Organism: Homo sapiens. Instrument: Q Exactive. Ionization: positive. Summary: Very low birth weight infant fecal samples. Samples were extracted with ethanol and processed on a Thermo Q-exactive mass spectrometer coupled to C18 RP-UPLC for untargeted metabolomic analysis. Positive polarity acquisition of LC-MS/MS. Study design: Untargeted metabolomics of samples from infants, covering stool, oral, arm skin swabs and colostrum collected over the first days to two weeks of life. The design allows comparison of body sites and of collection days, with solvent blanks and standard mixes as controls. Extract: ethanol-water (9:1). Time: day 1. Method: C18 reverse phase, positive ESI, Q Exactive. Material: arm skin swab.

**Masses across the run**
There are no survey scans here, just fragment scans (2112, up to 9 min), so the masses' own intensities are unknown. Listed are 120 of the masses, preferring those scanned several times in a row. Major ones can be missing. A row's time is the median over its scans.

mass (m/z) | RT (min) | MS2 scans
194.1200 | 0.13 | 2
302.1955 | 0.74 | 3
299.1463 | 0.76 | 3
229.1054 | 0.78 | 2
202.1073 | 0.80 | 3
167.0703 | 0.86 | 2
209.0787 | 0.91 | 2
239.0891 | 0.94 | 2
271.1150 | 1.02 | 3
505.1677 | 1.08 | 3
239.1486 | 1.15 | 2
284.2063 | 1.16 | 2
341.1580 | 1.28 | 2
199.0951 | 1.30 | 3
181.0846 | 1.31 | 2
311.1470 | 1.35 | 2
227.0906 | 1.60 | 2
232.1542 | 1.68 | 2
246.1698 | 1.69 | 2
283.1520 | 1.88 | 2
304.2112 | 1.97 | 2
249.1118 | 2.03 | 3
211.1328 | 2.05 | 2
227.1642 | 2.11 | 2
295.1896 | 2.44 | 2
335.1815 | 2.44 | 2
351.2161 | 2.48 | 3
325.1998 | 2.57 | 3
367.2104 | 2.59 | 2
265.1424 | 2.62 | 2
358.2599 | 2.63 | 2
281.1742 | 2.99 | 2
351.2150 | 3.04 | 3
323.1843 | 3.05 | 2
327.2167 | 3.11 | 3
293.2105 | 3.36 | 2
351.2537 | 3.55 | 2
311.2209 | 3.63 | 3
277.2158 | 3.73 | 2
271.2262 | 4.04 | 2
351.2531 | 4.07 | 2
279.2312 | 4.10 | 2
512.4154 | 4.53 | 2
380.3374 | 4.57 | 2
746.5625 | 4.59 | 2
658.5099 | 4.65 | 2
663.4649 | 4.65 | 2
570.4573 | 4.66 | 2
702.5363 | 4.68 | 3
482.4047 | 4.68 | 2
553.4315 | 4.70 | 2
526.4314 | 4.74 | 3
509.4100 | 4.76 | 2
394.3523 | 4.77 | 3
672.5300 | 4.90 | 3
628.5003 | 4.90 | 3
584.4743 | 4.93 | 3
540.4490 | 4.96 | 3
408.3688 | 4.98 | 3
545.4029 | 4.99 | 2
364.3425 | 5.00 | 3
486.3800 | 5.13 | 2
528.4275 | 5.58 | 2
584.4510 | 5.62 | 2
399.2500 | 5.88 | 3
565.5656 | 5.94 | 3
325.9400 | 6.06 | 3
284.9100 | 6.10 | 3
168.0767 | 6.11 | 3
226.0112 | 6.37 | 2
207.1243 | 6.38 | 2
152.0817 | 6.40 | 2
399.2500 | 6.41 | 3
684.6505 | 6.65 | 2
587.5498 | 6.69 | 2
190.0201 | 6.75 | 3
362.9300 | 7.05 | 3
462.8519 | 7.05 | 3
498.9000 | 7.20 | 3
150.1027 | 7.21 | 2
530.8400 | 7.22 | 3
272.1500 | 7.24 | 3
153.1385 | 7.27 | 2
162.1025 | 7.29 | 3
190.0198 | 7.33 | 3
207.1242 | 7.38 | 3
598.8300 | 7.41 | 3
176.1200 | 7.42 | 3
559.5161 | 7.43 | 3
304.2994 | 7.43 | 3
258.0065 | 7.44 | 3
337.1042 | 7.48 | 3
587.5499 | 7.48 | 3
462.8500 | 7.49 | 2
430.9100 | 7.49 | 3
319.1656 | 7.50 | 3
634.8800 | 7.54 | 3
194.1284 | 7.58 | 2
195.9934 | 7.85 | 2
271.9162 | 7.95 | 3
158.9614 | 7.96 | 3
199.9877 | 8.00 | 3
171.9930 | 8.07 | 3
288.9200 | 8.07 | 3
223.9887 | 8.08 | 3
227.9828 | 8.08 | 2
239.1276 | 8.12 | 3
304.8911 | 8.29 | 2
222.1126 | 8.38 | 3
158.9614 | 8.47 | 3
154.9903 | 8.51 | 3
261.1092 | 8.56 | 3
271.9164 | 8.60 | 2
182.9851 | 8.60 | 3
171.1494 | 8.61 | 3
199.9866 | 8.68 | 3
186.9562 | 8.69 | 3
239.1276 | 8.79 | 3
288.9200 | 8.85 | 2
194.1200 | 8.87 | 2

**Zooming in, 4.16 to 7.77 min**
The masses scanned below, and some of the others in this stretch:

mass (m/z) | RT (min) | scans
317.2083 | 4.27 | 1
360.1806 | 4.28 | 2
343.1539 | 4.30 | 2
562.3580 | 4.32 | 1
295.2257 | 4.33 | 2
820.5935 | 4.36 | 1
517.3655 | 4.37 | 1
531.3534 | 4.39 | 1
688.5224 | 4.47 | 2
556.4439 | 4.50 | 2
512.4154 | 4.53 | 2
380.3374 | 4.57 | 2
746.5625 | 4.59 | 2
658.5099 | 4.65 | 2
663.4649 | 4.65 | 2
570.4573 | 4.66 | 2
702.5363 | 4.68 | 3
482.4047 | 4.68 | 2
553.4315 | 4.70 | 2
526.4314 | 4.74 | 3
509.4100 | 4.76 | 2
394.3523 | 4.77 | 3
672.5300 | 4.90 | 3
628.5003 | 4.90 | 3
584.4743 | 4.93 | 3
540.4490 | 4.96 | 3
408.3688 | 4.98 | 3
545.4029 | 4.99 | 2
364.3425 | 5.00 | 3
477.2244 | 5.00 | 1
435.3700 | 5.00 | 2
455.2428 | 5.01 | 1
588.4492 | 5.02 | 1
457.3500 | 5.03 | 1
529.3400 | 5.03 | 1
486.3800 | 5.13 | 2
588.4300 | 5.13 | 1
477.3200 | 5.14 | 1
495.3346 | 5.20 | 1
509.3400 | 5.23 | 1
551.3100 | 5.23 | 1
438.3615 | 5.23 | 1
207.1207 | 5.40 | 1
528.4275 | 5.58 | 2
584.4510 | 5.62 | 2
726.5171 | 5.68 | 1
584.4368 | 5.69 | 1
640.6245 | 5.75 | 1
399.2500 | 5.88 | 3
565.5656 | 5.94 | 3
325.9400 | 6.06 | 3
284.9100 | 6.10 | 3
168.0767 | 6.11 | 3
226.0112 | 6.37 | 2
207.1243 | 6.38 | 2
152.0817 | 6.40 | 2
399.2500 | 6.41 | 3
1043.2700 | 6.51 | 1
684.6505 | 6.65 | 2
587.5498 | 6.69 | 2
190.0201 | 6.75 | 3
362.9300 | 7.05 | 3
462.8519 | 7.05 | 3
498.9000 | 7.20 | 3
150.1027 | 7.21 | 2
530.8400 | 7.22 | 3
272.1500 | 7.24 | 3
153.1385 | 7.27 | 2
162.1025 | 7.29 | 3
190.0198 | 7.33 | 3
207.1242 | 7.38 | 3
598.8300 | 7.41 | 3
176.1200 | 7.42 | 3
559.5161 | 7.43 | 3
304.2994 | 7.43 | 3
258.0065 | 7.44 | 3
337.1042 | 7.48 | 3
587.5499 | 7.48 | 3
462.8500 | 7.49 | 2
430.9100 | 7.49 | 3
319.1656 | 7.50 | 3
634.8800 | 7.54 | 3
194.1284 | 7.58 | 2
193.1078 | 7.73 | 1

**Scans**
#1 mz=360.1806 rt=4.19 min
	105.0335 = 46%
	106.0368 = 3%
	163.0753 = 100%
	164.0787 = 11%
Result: Tentatively Di(propylene glycol) dibenzoate, CC(COCC(C)OC(=O)c1ccccc1)OC(=O)c1ccccc1 (C20H22O5, [M+NH4]+). Estimated probability 0.63. Class: Benzene and substituted derivatives.
Fragment ions: 105.0335 C7H5O+; 163.0753 C10H11O2+
Structure candidates for C20H22O5 [M+NH4]+, most likely first: Di(propylene glycol) dibenzoate, CC(COCC(C)OC(=O)c1ccccc1)OC(=O)c1ccccc1 63%; 2-(2-benzoyloxypropoxy)propyl benzoate, CC(COC(=O)c1ccccc1)OCC(C)OC(=O)c1ccccc1 14%; 2-(1-benzoyloxypropan-2-yloxy)propyl benzoate, CC(COC(=O)c1ccccc1)OC(C)COC(=O)c1ccccc1 6%; 3-(3-benzoyloxypropoxy)propyl benzoate, O=C(OCCCOCCCOC(=O)c1ccccc1)c1ccccc1 4%; none of these 13%

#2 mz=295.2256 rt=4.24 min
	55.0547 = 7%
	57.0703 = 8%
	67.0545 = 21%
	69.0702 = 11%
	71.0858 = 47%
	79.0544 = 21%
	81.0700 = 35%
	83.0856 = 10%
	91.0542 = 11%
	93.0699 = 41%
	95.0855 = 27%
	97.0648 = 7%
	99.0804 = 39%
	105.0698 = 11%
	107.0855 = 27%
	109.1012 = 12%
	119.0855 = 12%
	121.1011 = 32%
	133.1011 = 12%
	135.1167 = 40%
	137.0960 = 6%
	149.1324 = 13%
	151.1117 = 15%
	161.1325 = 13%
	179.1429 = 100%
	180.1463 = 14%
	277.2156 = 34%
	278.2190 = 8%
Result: FA 18:3;O, C18H30O3, [M+H]+ (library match). (fatty acid).
Fragment ions: 55.0547 C4H7+; 67.0545 C5H7+; 69.0702 C5H9+; 71.0858 C5H11+; 79.0544 C6H7+; 81.0700 C6H9+; 83.0856 C6H11+; 91.0542 C7H7+; 93.0699 C7H9+; 95.0855 C7H11+; 97.0648 C6H9O+; 99.0804 C6H11O+; 105.0698 C8H9+; 107.0855 C8H11+; 109.1012 C8H13+; 119.0855 C9H11+; 133.1011 C10H13+; 135.1167 C10H15+; 137.0960 C9H13O+; 149.1324 C11H17+; 151.1117 C10H15O+; 161.1325 C12H17+; 179.1429 C12H19O+; 277.2156 C18H29O2+

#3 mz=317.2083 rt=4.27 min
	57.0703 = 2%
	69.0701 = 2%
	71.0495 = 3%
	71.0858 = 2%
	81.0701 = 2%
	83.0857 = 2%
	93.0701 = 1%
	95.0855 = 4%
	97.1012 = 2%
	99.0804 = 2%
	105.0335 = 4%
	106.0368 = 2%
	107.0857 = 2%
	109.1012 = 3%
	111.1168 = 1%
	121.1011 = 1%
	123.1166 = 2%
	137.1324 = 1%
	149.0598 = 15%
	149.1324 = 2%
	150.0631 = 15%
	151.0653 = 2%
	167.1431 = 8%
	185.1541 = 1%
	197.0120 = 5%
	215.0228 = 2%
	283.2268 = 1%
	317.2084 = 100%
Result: Comes out with scan 2, and the two masses fit one molecule, C18H30O3, as [M+H]+ there and [M+Na]+ here. Going by this scan only: By mass alone: 149.1324 C11H17+, 137.1324 C10H17+, 123.1166 C9H15+, 111.1168 C8H15+, 109.1012 C8H13+, 107.0857 C8H11+, 97.1012 C7H13+, 95.0855 C7H11+, 93.0701 C7H9+, 83.0857 C6H11+, 81.0701 C6H9+, 71.0858 C5H11+, 71.0495 C4H7O+, 69.0701 C5H9+, 57.0703 C4H9+.

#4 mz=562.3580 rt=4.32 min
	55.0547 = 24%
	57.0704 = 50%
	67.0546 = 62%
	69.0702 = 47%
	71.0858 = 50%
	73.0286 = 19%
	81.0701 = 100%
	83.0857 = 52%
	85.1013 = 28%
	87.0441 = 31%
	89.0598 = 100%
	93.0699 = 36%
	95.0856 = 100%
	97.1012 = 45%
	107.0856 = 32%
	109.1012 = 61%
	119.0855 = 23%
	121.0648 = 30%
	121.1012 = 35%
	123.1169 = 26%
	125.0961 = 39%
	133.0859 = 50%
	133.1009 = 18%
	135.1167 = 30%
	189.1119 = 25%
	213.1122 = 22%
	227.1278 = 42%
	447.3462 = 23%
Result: Ion formula probably C28H52NO10+.
Fragment ions: 55.0547 C4H7+; 57.0704 C4H9+; 67.0546 C5H7+; 69.0702 C5H9+; 71.0858 C5H11+; 73.0286 C3H5O2+; 81.0701 C6H9+; 83.0857 C6H11+; 85.1013 C6H13+; 87.0441 C4H7O2+; 89.0598 C4H9O2+; 93.0699 C7H9+; 95.0856 C7H11+; 97.1012 C7H13+; 107.0856 C8H11+; 109.1012 C8H13+; 119.0855 C9H11+; 121.0648 C8H9O+; 123.1169 C9H15+; 133.0859 C6H13O3+; 133.1009 C10H13+; 135.1167 C10H15+; 189.1119 C9H17O4+; 213.1122 C11H17O4+; 227.1278 C12H19O4+

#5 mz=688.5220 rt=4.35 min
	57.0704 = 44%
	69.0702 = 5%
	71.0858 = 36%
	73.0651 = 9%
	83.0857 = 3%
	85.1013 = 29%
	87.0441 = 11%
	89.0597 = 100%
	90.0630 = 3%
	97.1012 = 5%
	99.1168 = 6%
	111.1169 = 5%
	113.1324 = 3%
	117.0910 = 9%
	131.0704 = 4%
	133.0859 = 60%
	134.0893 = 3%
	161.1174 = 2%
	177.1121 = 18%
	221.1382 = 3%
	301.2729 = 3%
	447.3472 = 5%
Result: [M+NH4]+ of C34H70O12; a weak lead is CCCCCCCCCCCCOCCOCCOCCOCCOCCOCCOCCOCCOCCOCCOCCO or something close to it. Estimated probability 0.57. Class: Organooxygen compounds.
Fragment ions: 57.0704 C4H9+; 69.0702 C5H9+; 71.0858 C5H11+; 73.0651 C4H9O+; 85.1013 C6H13+; 87.0441 C4H7O2+; 89.0597 C4H9O2+; 97.1012 C7H13+; 99.1168 C7H15+; 111.1169 C8H15+; 117.0910 C6H13O2+; 133.0859 C6H13O3+; 177.1121 C8H17O4+

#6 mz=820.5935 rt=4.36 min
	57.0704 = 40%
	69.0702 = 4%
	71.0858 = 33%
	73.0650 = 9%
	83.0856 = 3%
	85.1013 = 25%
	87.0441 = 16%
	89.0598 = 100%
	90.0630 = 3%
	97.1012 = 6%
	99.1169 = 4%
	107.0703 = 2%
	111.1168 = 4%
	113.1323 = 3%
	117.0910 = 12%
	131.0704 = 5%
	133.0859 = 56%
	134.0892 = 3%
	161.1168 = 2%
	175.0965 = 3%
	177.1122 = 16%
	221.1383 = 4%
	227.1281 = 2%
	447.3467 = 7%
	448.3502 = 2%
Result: Ion C40H86NO15+, likely [M+NH4]+ of C40H82O15; structure open. Estimated probability 0.88.
Fragment ions: 57.0704 C4H9+; 69.0702 C5H9+; 71.0858 C5H11+; 73.0650 C4H9O+; 85.1013 C6H13+; 87.0441 C4H7O2+; 89.0598 C4H9O2+; 97.1012 C7H13+; 99.1169 C7H15+; 117.0910 C6H13O2+; 131.0704 C6H11O3+; 133.0859 C6H13O3+; 177.1122 C8H17O4+; 447.3467 C28H47O4+
Structure candidates for C40H82O15 [M+NH4]+, most likely first: CCCCCCCCCCCCOCCOCCOCCOCCOCCOCCOCCOCCOCCOCCOCCOCCOCCOCCO 42%; none of these 58%

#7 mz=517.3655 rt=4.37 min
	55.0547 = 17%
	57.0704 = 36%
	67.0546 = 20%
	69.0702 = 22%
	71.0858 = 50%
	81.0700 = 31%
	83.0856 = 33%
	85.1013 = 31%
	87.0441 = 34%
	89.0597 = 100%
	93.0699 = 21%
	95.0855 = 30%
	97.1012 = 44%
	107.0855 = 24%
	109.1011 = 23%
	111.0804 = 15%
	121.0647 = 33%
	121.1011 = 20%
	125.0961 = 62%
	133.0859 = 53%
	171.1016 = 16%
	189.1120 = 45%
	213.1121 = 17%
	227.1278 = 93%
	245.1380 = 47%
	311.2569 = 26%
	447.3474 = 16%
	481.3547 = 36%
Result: By mass alone: 109.1011 C8H13+, 107.0855 C8H11+, 97.1012 C7H13+, 95.0855 C7H11+, 93.0699 C7H9+, 89.0597 C4H9O2+, 87.0441 C4H7O2+, 85.1013 C6H13+, 83.0856 C6H11+, 81.0700 C6H9+, 71.0858 C5H11+, 69.0702 C5H9+, 67.0546 C5H7+, 57.0704 C4H9+, 55.0547 C4H7+. Commonly read as 89.0597 (polyethylene glycol unit), though other structures fit. Ranked ion formulas (unconfirmed): C28H54O6P+, score 0.44.

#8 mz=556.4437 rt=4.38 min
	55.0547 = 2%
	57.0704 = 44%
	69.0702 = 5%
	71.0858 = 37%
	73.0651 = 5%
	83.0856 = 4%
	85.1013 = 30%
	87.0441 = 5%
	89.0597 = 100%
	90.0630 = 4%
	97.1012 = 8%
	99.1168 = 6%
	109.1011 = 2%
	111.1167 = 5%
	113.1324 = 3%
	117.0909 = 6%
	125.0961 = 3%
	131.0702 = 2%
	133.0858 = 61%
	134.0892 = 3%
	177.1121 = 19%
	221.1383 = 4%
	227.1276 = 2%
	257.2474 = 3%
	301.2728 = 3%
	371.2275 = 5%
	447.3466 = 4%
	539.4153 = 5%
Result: Likely Octaethylene glycol monododecyl ether, CCCCCCCCCCCCOCCOCCOCCOCCOCCOCCOCCOCCO or a close isomer (C28H58O9, [M+NH4]+). Estimated probability 0.73. Class: Organooxygen compounds.
Fragment ions: 57.0704 C4H9+; 69.0702 C5H9+; 71.0858 C5H11+; 73.0651 C4H9O+; 83.0856 C6H11+; 85.1013 C6H13+; 87.0441 C4H7O2+; 89.0597 C4H9O2+; 97.1012 C7H13+; 99.1168 C7H15+; 111.1167 C8H15+; 117.0909 C6H13O2+; 133.0858 C6H13O3+; 177.1121 C8H17O4+; 371.2275 C16H35O9+; 539.4153 C28H59O9+

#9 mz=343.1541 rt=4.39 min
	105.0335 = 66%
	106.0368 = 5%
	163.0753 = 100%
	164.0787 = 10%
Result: Tentatively Di(propylene glycol) dibenzoate, CC(COCC(C)OC(=O)c1ccccc1)OC(=O)c1ccccc1 (C20H22O5, [M+H]+). Estimated probability 0.61. Class: Benzene and substituted derivatives.
Fragment ions: 105.0335 C7H5O+; 163.0753 C10H11O2+
Structure candidates for C20H22O5 [M+H]+, most likely first: Di(propylene glycol) dibenzoate, CC(COCC(C)OC(=O)c1ccccc1)OC(=O)c1ccccc1 61%; 2-(2-benzoyloxypropoxy)propyl benzoate, CC(COC(=O)c1ccccc1)OCC(C)OC(=O)c1ccccc1 11%; 3-(3-benzoyloxypropoxy)propyl benzoate, O=C(OCCCOCCCOC(=O)c1ccccc1)c1ccccc1 10%; 2-(1-benzoyloxypropan-2-yloxy)propyl benzoate, CC(COC(=O)c1ccccc1)OC(C)COC(=O)c1ccccc1 9%; none of these 9%

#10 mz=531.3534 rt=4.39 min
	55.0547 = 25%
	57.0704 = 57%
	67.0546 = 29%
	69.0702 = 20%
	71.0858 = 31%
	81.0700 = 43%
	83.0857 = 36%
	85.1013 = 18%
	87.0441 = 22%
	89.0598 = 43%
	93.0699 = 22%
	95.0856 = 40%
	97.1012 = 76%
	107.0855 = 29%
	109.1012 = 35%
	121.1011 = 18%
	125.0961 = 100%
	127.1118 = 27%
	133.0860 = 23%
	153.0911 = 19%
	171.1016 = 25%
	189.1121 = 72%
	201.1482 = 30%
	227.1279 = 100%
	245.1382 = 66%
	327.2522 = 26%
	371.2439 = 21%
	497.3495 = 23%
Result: Ion formula probably C28H51O9+.
Fragment ions: 55.0547 C4H7+; 57.0704 C4H9+; 67.0546 C5H7+; 69.0702 C5H9+; 71.0858 C5H11+; 81.0700 C6H9+; 83.0857 C6H11+; 85.1013 C6H13+; 87.0441 C4H7O2+; 89.0598 C4H9O2+; 93.0699 C7H9+; 95.0856 C7H11+; 97.1012 C7H13+; 107.0855 C8H11+; 109.1012 C8H13+; 127.1118 C8H15O+; 133.0860 C6H13O3+; 153.0911 C9H13O2+; 171.1016 C9H15O3+; 189.1121 C9H17O4+; 201.1482 C11H21O3+; 227.1279 C12H19O4+; 245.1382 C12H21O5+; 327.2522 C19H35O4+; 371.2439 C20H35O6+

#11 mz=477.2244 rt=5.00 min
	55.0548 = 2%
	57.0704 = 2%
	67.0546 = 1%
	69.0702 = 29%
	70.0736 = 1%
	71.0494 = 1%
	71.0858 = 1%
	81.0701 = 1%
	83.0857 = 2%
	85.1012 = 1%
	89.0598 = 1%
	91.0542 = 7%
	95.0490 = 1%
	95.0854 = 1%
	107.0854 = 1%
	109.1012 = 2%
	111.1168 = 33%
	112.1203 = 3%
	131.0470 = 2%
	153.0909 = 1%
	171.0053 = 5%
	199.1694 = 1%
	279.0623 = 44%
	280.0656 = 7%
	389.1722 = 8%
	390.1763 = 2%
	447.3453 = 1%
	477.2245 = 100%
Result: [M+Na]+ of C27H34O6; a weak lead is CC(C)C(=O)OCC(C)(C)C(OC(=O)c1ccccc1C(=O)OCc1ccccc1)C(C)C or something close to it. Estimated probability 0.50. Class: Benzene and substituted derivatives.
Fragment ions: 55.0548 C4H7+; 57.0704 C4H9+; 69.0702 C5H9+; 91.0542 C7H7+; 111.1168 C8H15+; 279.0623 C15H12NaO4+; 389.1722 C23H26NaO4+; 477.2245 C27H34NaO6+ precursor

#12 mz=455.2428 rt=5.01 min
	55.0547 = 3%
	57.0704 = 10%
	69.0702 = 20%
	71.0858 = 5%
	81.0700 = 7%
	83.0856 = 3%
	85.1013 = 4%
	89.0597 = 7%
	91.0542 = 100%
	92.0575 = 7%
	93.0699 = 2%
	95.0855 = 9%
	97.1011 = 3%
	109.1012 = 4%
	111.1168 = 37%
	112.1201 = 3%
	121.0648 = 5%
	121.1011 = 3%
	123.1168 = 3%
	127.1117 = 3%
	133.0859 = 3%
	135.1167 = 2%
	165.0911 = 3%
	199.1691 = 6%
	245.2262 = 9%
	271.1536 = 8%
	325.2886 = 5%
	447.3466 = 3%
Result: Appears at about the same time as scan 11, and together they fit one molecule, C27H34O6, as [M+Na]+ there and [M+H]+ here. The ion is then C27H35O6+.
Fragment ions: 57.0704 C4H9+; 69.0702 C5H9+; 71.0858 C5H11+; 81.0700 C6H9+; 85.1013 C6H13+; 91.0542 C7H7+; 95.0855 C7H11+; 109.1012 C8H13+; 111.1168 C8H15+; 121.0648 C8H9O+; 199.1691 C12H23O2+; 245.2262 C18H29+; 271.1536 C14H23O5+
Structure candidates for C27H34O6 [M+H]+, most likely first: CC(C)C(=O)OCC(C)(C)C(OC(=O)c1ccccc1C(=O)OCc1ccccc1)C(C)C 46%; CCCC(=O)OCC(C)(C)C(OC(=O)c1ccccc1C(=O)OCc1ccccc1)C(C)C 3%; none of these 51%

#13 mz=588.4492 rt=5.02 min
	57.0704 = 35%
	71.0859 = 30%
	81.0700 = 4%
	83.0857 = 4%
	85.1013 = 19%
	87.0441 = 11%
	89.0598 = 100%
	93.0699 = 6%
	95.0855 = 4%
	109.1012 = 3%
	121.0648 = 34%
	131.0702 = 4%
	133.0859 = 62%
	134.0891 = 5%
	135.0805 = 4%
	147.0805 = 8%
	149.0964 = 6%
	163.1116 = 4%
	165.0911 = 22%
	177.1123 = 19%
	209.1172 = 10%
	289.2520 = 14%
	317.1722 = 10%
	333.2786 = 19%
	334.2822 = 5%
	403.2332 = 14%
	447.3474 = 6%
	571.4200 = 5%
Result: [M+NH4]+ of C32H58O8; a weak lead is CCCCCCCCCCCCc1ccc(OCCOCCOCCOCCOCCOCCOCCO)cc1 or something close to it. Estimated probability 0.52.
Fragment ions: 57.0704 C4H9+; 71.0859 C5H11+; 83.0857 C6H11+; 85.1013 C6H13+; 87.0441 C4H7O2+; 93.0699 C7H9+; 95.0855 C7H11+; 121.0648 C8H9O+; 135.0805 C9H11O+; 147.0805 C10H11O+; 149.0964 C10H13O+; 163.1116 C11H15O+; 165.0911 C10H13O2+; 209.1172 C12H17O3+; 289.2520 C20H33O+; 403.2332 C20H35O8+; 571.4200 C32H59O8+
Structure candidates for C32H58O8 [M+NH4]+, most likely first: CCCCCCCCCCCCc1ccc(OCCOCCOCCOCCOCCOCCOCCO)cc1 9%; CCCCCCCCCCC(C)c1ccc(OCCOCCOCCOCCOCCOCCOCCO)cc1 (in silico) 3%; none of these 88%

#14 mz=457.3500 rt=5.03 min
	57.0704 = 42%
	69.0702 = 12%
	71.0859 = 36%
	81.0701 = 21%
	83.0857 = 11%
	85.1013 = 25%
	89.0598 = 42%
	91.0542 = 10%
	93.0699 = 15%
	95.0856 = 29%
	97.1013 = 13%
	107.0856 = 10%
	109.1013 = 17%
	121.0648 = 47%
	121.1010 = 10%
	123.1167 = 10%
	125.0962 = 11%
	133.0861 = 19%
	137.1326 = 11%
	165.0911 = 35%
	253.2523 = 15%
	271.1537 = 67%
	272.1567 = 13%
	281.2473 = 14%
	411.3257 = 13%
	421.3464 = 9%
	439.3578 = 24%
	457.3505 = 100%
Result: By mass alone: 137.1326 C10H17+, 133.0861 C6H13O3+, 123.1167 C9H15+, 109.1013 C8H13+, 107.0856 C8H11+, 97.1013 C7H13+, 95.0856 C7H11+, 93.0699 C7H9+, 91.0542 C7H7+, 89.0598 C4H9O2+, 85.1013 C6H13+, 83.0857 C6H11+, 81.0701 C6H9+, 71.0859 C5H11+, 69.0702 C5H9+, 57.0704 C4H9+. Commonly read as 133.0861 (polyethylene glycol unit), 91.0542 (benzyl or tropylium), 89.0598 (polyethylene glycol unit), though other structures fit. Ranked ion formulas (unconfirmed): C26H49O6+, score 0.20.

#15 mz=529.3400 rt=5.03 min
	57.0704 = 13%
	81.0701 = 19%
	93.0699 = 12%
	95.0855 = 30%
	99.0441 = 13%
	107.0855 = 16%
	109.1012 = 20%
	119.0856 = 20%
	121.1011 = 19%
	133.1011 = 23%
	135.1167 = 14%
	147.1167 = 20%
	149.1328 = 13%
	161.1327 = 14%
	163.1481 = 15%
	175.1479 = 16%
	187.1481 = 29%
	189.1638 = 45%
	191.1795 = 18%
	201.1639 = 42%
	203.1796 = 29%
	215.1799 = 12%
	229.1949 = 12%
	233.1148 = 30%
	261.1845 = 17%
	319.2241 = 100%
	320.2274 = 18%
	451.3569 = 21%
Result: By mass alone: 163.1481 C12H19+, 161.1327 C12H17+, 149.1328 C11H17+, 147.1167 C11H15+, 135.1167 C10H15+, 133.1011 C10H13+, 119.0856 C9H11+, 109.1012 C8H13+, 107.0855 C8H11+, 95.0855 C7H11+, 93.0699 C7H9+, 81.0701 C6H9+, 57.0704 C4H9+.

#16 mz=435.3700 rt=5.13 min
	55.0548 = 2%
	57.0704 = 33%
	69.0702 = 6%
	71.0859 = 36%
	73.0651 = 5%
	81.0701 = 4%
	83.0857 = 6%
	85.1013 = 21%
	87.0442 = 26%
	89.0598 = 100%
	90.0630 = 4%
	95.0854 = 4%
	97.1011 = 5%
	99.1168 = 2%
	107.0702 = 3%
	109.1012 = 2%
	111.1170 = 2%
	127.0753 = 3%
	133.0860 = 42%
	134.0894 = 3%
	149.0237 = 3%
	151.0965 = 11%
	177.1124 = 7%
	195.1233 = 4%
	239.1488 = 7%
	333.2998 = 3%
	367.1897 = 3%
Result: [M+H]+ of C24H50O6; a weak lead is CCCCCCCCCCCCCCOCCOCCOCCOCCOCCO or something close to it. Estimated probability 0.53. Class: Organooxygen compounds.
Fragment ions: 57.0704 C4H9+; 69.0702 C5H9+; 71.0859 C5H11+; 73.0651 C4H9O+; 83.0857 C6H11+; 85.1013 C6H13+; 87.0442 C4H7O2+; 97.1011 C7H13+; 151.0965 C6H15O4+; 239.1488 C10H23O6+

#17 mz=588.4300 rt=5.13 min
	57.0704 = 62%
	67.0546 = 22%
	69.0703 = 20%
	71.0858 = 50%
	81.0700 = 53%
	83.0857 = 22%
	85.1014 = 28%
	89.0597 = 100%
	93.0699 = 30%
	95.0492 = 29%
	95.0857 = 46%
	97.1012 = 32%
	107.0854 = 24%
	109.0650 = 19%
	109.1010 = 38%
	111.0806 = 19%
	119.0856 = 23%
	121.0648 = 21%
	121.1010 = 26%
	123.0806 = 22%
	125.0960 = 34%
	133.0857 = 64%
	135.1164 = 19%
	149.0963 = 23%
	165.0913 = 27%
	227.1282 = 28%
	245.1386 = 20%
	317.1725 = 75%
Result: By mass alone: 149.0963 C10H13O+, 135.1164 C10H15+, 119.0856 C9H11+, 111.0806 C7H11O+, 109.1010 C8H13+, 109.0650 C7H9O+, 107.0854 C8H11+, 97.1012 C7H13+, 95.0857 C7H11+, 93.0699 C7H9+, 89.0597 C4H9O2+, 85.1014 C6H13+, 83.0857 C6H11+, 81.0700 C6H9+, 71.0858 C5H11+, 69.0703 C5H9+, 67.0546 C5H7+, 57.0704 C4H9+. Commonly read as 89.0597 (polyethylene glycol unit), though other structures fit.

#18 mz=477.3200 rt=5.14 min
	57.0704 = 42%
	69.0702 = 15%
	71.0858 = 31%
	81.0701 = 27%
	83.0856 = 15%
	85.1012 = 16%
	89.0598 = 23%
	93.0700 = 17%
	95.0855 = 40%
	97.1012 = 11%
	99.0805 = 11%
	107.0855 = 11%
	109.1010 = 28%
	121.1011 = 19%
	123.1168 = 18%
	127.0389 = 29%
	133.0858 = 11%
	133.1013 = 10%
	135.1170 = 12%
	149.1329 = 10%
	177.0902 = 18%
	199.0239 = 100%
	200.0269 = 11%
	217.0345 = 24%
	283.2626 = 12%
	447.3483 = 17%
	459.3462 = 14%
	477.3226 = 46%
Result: Ranked ion formulas (unconfirmed): C28H45O6+, score 0.57. Under C28H45O6+: fragments: 283.2626 C18H35O2+, 199.0239 C8H7O6+, 177.0902 C11H13O2+, 149.1329 C11H17+, 135.1170 C10H15+, 133.1013 C10H13+, 127.0389 C6H7O3+, 123.1168 C9H15+, 109.1010 C8H13+, 107.0855 C8H11+, 99.0805 C6H11O+, 97.1012 C7H13+, 95.0855 C7H11+, 93.0700 C7H9+, 85.1012 C6H13+, 83.0856 C6H11+, 81.0701 C6H9+, 71.0858 C5H11+, 69.0702 C5H9+, 57.0704 C4H9+.

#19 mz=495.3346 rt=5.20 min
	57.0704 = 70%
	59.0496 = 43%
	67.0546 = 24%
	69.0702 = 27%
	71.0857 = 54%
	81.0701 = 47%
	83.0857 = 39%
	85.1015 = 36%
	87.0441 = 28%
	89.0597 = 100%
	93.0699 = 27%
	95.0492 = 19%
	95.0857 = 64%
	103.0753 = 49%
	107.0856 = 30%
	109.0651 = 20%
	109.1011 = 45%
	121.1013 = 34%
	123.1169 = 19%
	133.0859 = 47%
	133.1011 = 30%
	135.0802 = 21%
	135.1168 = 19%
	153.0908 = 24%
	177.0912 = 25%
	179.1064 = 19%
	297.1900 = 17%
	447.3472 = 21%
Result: By mass alone: 135.1168 C10H15+, 133.1011 C10H13+, 123.1169 C9H15+, 109.1011 C8H13+, 109.0651 C7H9O+, 107.0856 C8H11+, 95.0857 C7H11+, 93.0699 C7H9+, 89.0597 C4H9O2+, 87.0441 C4H7O2+, 85.1015 C6H13+, 83.0857 C6H11+, 81.0701 C6H9+, 71.0857 C5H11+, 69.0702 C5H9+, 67.0546 C5H7+, 59.0496 C3H7O+, 57.0704 C4H9+. Commonly read as 89.0597 (polyethylene glycol unit), though other structures fit. Ranked ion formulas (unconfirmed): C25H51O7S+, score 0.14.

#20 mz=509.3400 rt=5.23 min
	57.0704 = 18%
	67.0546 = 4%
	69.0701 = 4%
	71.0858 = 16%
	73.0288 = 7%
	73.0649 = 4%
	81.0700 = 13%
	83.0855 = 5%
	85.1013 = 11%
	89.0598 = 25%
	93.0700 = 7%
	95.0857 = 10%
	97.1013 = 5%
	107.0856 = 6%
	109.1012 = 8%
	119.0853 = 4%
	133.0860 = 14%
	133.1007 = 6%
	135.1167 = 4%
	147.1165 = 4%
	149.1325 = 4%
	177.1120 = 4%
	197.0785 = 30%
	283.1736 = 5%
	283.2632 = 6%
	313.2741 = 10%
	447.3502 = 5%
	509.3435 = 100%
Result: By mass alone: 149.1325 C11H17+, 147.1165 C11H15+, 135.1167 C10H15+, 133.1007 C10H13+, 119.0853 C9H11+, 109.1012 C8H13+, 107.0856 C8H11+, 97.1013 C7H13+, 95.0857 C7H11+, 93.0700 C7H9+, 89.0598 C4H9O2+, 85.1013 C6H13+, 83.0855 C6H11+, 81.0700 C6H9+, 73.0288 C3H5O2+, 71.0858 C5H11+, 69.0701 C5H9+, 67.0546 C5H7+, 57.0704 C4H9+. Commonly read as 89.0598 (polyethylene glycol unit), though other structures fit.

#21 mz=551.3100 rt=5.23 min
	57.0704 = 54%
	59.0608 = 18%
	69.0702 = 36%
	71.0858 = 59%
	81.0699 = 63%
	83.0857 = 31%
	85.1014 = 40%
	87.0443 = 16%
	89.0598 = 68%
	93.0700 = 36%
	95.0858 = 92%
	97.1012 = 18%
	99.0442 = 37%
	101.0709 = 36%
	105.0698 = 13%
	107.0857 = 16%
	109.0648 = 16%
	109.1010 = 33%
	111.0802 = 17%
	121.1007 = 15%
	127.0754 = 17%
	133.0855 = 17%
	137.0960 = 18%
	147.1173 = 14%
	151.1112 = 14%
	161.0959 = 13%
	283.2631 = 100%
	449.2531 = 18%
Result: By mass alone: 147.1173 C11H15+, 109.1010 C8H13+, 107.0857 C8H11+, 105.0698 C8H9+, 101.0709 C4H9N2O+, 99.0442 C5H7O2+, 97.1012 C7H13+, 95.0858 C7H11+, 93.0700 C7H9+, 89.0598 C4H9O2+, 87.0443 C4H7O2+, 85.1014 C6H13+, 83.0857 C6H11+, 81.0699 C6H9+, 71.0858 C5H11+, 69.0702 C5H9+, 59.0608 C2H7N2+, 57.0704 C4H9+. Commonly read as 89.0598 (polyethylene glycol unit), though other structures fit.

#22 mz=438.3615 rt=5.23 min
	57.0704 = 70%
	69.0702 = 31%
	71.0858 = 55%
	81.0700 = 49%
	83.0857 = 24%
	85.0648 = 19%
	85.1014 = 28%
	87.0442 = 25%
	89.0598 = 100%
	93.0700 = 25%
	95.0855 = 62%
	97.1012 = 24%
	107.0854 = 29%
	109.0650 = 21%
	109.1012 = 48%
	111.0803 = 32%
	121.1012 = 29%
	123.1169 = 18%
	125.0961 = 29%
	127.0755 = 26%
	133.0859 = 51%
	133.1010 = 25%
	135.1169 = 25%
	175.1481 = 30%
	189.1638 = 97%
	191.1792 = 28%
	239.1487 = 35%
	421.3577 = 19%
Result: By mass alone: 135.1169 C10H15+, 133.1010 C10H13+, 127.0755 C7H11O2+, 123.1169 C9H15+, 109.1012 C8H13+, 109.0650 C7H9O+, 107.0854 C8H11+, 97.1012 C7H13+, 95.0855 C7H11+, 93.0700 C7H9+, 89.0598 C4H9O2+, 87.0442 C4H7O2+, 85.1014 C6H13+, 83.0857 C6H11+, 81.0700 C6H9+, 71.0858 C5H11+, 69.0702 C5H9+, 57.0704 C4H9+. Commonly read as 89.0598 (polyethylene glycol unit), though other structures fit.

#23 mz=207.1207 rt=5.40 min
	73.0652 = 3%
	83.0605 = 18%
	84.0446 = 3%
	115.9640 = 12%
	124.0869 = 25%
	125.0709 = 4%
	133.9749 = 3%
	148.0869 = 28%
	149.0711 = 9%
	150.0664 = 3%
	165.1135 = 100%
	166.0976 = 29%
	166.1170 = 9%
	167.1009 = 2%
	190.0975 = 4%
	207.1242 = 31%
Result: By mass alone: 83.0605 C4H7N2+.

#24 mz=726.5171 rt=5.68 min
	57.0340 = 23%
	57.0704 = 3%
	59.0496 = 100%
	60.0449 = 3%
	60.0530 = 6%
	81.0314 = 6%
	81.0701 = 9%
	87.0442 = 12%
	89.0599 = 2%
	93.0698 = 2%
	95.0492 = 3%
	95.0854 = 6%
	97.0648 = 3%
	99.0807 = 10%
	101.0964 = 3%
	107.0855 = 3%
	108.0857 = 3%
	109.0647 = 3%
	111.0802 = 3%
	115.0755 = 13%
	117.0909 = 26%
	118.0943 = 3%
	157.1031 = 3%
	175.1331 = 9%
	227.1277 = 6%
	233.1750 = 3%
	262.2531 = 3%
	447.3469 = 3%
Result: By mass alone: 115.0755 C6H11O2+, 99.0807 C6H11O+, 95.0854 C7H11+, 87.0442 C4H7O2+, 81.0701 C6H9+, 59.0496 C3H7O+, 57.0340 C3H5O+. Ranked ion formulas (unconfirmed): C40H72NO10+, score 0.28.

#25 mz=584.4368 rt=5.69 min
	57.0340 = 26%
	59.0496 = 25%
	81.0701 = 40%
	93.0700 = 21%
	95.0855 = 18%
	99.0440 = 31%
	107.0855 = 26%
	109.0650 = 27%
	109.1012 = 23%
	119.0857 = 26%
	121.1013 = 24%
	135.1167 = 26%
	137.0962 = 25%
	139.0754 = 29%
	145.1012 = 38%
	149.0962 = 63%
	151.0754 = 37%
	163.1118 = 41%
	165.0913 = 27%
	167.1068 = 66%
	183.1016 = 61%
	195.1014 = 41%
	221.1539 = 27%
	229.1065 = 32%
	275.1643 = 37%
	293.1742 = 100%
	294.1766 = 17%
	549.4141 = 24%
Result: By mass alone: 145.1012 C11H13+, 135.1167 C10H15+, 119.0857 C9H11+, 109.1012 C8H13+, 109.0650 C7H9O+, 107.0855 C8H11+, 95.0855 C7H11+, 93.0700 C7H9+, 81.0701 C6H9+, 59.0496 C3H7O+, 57.0340 C3H5O+. Ranked ion formulas (unconfirmed): C29H62NO10+, score 0.27.

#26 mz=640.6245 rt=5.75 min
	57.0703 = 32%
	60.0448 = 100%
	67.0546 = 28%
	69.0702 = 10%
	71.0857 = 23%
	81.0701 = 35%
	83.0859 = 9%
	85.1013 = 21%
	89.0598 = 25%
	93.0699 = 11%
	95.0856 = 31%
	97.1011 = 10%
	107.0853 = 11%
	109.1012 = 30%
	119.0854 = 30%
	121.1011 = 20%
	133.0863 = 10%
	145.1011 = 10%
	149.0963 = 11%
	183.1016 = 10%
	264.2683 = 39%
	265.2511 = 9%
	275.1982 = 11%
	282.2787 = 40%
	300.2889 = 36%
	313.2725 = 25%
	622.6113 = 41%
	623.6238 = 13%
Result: Ion C40H82NO4+, likely [M+H]+ of C40H81NO4; structure open. Estimated probability 0.97. Class: Sphingolipids.
Fragment ions: 57.0703 C4H9+; 60.0448 C2H6NO+; 67.0546 C5H7+; 69.0702 C5H9+; 71.0857 C5H11+; 81.0701 C6H9+; 83.0859 C6H11+; 85.1013 C6H13+; 93.0699 C7H9+; 95.0856 C7H11+; 97.1011 C7H13+; 107.0853 C8H11+; 109.1012 C8H13+; 119.0854 C9H11+; 145.1011 C11H13+; 149.0963 C10H13O+; 183.1016 C10H15O3+; 264.2683 C18H34N+; 265.2511 C18H33O+; 282.2787 C18H36NO+; 300.2889 C18H38NO2+; 313.2725 C19H37O3+; 622.6113 C40H80NO3+

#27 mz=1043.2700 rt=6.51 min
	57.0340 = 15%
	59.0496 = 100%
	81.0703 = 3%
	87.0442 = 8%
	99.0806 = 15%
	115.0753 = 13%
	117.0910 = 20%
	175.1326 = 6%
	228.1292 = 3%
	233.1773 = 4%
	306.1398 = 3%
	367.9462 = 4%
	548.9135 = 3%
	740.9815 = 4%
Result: By mass alone: 99.0806 C6H11O+, 87.0442 C4H7O2+, 59.0496 C3H7O+, 57.0340 C3H5O+.

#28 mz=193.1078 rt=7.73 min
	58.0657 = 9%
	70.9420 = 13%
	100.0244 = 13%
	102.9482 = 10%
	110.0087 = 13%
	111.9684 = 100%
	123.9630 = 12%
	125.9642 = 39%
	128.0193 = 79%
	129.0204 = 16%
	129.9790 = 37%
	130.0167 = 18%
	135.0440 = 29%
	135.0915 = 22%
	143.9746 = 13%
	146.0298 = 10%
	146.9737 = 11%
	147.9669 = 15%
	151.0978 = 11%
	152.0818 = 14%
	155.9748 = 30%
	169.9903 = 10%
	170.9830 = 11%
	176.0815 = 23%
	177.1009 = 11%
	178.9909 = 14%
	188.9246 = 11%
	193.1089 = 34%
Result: Ion formula probably C9H13N4O+. The call may need more than this one scan. Some main peaks are unassigned, so the spectrum may be mixed.

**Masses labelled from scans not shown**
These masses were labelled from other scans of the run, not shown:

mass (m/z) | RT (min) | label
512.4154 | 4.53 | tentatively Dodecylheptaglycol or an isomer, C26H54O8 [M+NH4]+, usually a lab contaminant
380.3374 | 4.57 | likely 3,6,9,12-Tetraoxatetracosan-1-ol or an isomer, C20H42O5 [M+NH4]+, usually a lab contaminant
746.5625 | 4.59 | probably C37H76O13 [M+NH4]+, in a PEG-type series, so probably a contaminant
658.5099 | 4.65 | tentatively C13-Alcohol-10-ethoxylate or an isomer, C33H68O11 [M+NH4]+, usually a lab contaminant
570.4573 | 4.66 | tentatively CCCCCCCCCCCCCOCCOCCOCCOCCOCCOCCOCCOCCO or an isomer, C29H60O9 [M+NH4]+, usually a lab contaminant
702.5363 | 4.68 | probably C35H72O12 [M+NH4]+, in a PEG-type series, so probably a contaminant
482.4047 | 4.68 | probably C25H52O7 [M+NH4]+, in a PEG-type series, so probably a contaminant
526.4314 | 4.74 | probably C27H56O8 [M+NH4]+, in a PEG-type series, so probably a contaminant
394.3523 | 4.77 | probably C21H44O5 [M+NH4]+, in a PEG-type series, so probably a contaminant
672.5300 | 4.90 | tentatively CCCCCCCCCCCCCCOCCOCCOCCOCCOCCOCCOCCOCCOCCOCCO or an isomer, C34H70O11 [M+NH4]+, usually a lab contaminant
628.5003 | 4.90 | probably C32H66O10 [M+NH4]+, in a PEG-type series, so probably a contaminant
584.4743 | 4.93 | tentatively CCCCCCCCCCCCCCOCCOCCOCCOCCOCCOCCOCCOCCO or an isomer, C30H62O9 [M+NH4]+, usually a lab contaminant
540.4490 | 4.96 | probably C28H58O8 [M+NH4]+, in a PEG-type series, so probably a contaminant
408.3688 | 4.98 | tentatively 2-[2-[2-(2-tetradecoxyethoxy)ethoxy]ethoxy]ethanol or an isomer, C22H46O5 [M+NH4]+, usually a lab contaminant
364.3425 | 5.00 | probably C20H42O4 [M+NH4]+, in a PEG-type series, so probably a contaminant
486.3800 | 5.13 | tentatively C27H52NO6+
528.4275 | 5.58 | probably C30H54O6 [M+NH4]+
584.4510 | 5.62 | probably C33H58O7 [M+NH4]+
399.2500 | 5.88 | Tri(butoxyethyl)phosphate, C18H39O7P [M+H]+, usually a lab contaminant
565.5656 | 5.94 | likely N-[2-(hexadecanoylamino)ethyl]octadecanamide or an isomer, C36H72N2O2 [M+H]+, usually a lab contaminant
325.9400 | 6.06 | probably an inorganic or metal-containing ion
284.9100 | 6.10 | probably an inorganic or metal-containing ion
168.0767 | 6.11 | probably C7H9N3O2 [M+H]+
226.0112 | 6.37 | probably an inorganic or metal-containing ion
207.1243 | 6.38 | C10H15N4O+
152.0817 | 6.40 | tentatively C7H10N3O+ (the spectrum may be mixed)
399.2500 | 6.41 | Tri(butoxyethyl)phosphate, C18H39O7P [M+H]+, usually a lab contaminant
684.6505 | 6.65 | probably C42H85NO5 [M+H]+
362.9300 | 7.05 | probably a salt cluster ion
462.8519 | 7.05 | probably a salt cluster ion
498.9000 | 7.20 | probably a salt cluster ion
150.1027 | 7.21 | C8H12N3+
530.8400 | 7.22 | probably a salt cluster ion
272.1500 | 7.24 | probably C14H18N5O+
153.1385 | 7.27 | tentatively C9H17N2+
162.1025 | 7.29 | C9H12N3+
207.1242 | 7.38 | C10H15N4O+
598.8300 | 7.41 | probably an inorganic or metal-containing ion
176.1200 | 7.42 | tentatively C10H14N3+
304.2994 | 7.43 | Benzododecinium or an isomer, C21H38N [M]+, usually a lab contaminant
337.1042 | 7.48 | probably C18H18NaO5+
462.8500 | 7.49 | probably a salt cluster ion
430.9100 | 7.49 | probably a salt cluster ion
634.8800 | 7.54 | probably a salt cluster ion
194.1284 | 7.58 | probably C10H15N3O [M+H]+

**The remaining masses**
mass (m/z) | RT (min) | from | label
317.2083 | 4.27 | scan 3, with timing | probably [M+Na]+ of the molecule that gives 295.2257 (putatively FA 18:3;O)
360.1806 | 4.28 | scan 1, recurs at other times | tentatively Di(propylene glycol) dibenzoate, C20H22O5 [M+NH4]+, usually a lab contaminant (perhaps background, or a peak's tail)
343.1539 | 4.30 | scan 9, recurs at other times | tentatively Di(propylene glycol) dibenzoate, C20H22O5 [M+H]+, usually a lab contaminant (perhaps background, or a peak's tail)
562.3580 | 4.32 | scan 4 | tentatively C28H52NO10+
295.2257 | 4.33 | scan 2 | putatively FA 18:3;O, C18H30O3 [M+H]+
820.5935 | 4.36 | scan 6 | probably C40H82O15 [M+NH4]+, in a PEG-type series, so probably a contaminant
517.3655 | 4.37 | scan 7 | unassigned
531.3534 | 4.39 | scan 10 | tentatively C28H51O9+
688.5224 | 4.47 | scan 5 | tentatively CCCCCCCCCCCCOCCOCCOCCOCCOCCOCCOCCOCCOCCOCCOCCO or an isomer, C34H70O12 [M+NH4]+, usually a lab contaminant
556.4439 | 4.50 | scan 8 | likely Octaethylene glycol monododecyl ether or an isomer, C28H58O9 [M+NH4]+, usually a lab contaminant
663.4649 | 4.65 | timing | probably [M+Na]+ of the molecule that gives 658.5099 (tentatively C13-Alcohol-10-ethoxylate or an isomer), usually a lab contaminant
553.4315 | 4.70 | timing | probably [M+H]+ of the molecule that gives 570.4573 (tentatively CCCCCCCCCCCCCOCCOCCOCCOCCOCCOCCOCCOCCO or an isomer), usually a lab contaminant
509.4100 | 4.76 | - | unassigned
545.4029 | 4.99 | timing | probably [M+Na]+ of the molecule that gives 540.4490 (C28H58O8), in a PEG-type series, so probably a contaminant
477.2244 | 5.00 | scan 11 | tentatively CC(C)C(=O)OCC(C)(C)C(OC(=O)c1ccccc1C(=O)OCc1ccccc1)C(C)C or an isomer, C27H34O6 [M+Na]+, usually a lab contaminant
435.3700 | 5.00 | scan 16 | tentatively CCCCCCCCCCCCCCOCCOCCOCCOCCOCCO or an isomer, C24H50O6 [M+H]+, usually a lab contaminant
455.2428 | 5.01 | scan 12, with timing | probably [M+H]+ of the molecule that gives 477.2244 (C27H34O6), usually a lab contaminant
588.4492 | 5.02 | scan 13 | tentatively CCCCCCCCCCCCc1ccc(OCCOCCOCCOCCOCCOCCOCCO)cc1 or an isomer, C32H58O8 [M+NH4]+, usually a lab contaminant
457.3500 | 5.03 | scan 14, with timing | probably [M+Na]+ of the molecule that gives 435.3700 (tentatively CCCCCCCCCCCCCCOCCOCCOCCOCCOCCO or an isomer), usually a lab contaminant
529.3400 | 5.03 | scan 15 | unassigned
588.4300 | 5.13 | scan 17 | unassigned
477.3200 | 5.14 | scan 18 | unassigned
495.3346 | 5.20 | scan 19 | unassigned
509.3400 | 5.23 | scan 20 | unassigned
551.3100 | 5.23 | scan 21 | unassigned
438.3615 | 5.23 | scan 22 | unassigned
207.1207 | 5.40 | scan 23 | unassigned
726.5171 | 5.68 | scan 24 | unassigned
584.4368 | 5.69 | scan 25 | unassigned
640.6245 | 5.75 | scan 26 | probably C40H81NO4 [M+H]+
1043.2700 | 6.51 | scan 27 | unassigned
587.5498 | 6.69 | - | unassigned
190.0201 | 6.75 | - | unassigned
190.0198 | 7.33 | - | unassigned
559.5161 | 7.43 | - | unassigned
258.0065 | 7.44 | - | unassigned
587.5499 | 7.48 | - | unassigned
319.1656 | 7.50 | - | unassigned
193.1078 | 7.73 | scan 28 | tentatively C9H13N4O+ (the spectrum may be mixed)

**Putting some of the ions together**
- At 4.33 min, 2 masses probably come from one molecule, putatively FA 18:3;O (C18H30O3): 295.2257 [M+H]+ and 317.2083 [M+Na]+.
- At 4.65 min, 2 masses probably come from one molecule, tentatively C13-Alcohol-10-ethoxylate or an isomer (C33H68O11), usually a lab contaminant: 658.5099 [M+NH4]+ and 663.4649 [M+Na]+.
- At 4.66 min, 2 masses probably come from one molecule, tentatively CCCCCCCCCCCCCOCCOCCOCCOCCOCCOCCOCCOCCO or an isomer (C29H60O9), usually a lab contaminant: 570.4573 [M+NH4]+ and 553.4315 [M+H]+.
- At 4.96 min, 2 masses probably come from one molecule, C28H58O8, in a PEG-type series, so probably a contaminant: 540.4490 [M+NH4]+ and 545.4029 [M+Na]+.
- At 5.00 min, 2 masses probably come from one molecule, tentatively CC(C)C(=O)OCC(C)(C)C(OC(=O)c1ccccc1C(=O)OCc1ccccc1)C(C)C or an isomer (C27H34O6), usually a lab contaminant: 477.2244 [M+Na]+ and 455.2428 [M+H]+.
- At 5.00 min, 2 masses probably come from one molecule, tentatively CCCCCCCCCCCCCCOCCOCCOCCOCCOCCO or an isomer (C24H50O6), usually a lab contaminant: 435.3700 [M+H]+ and 457.3500 [M+Na]+.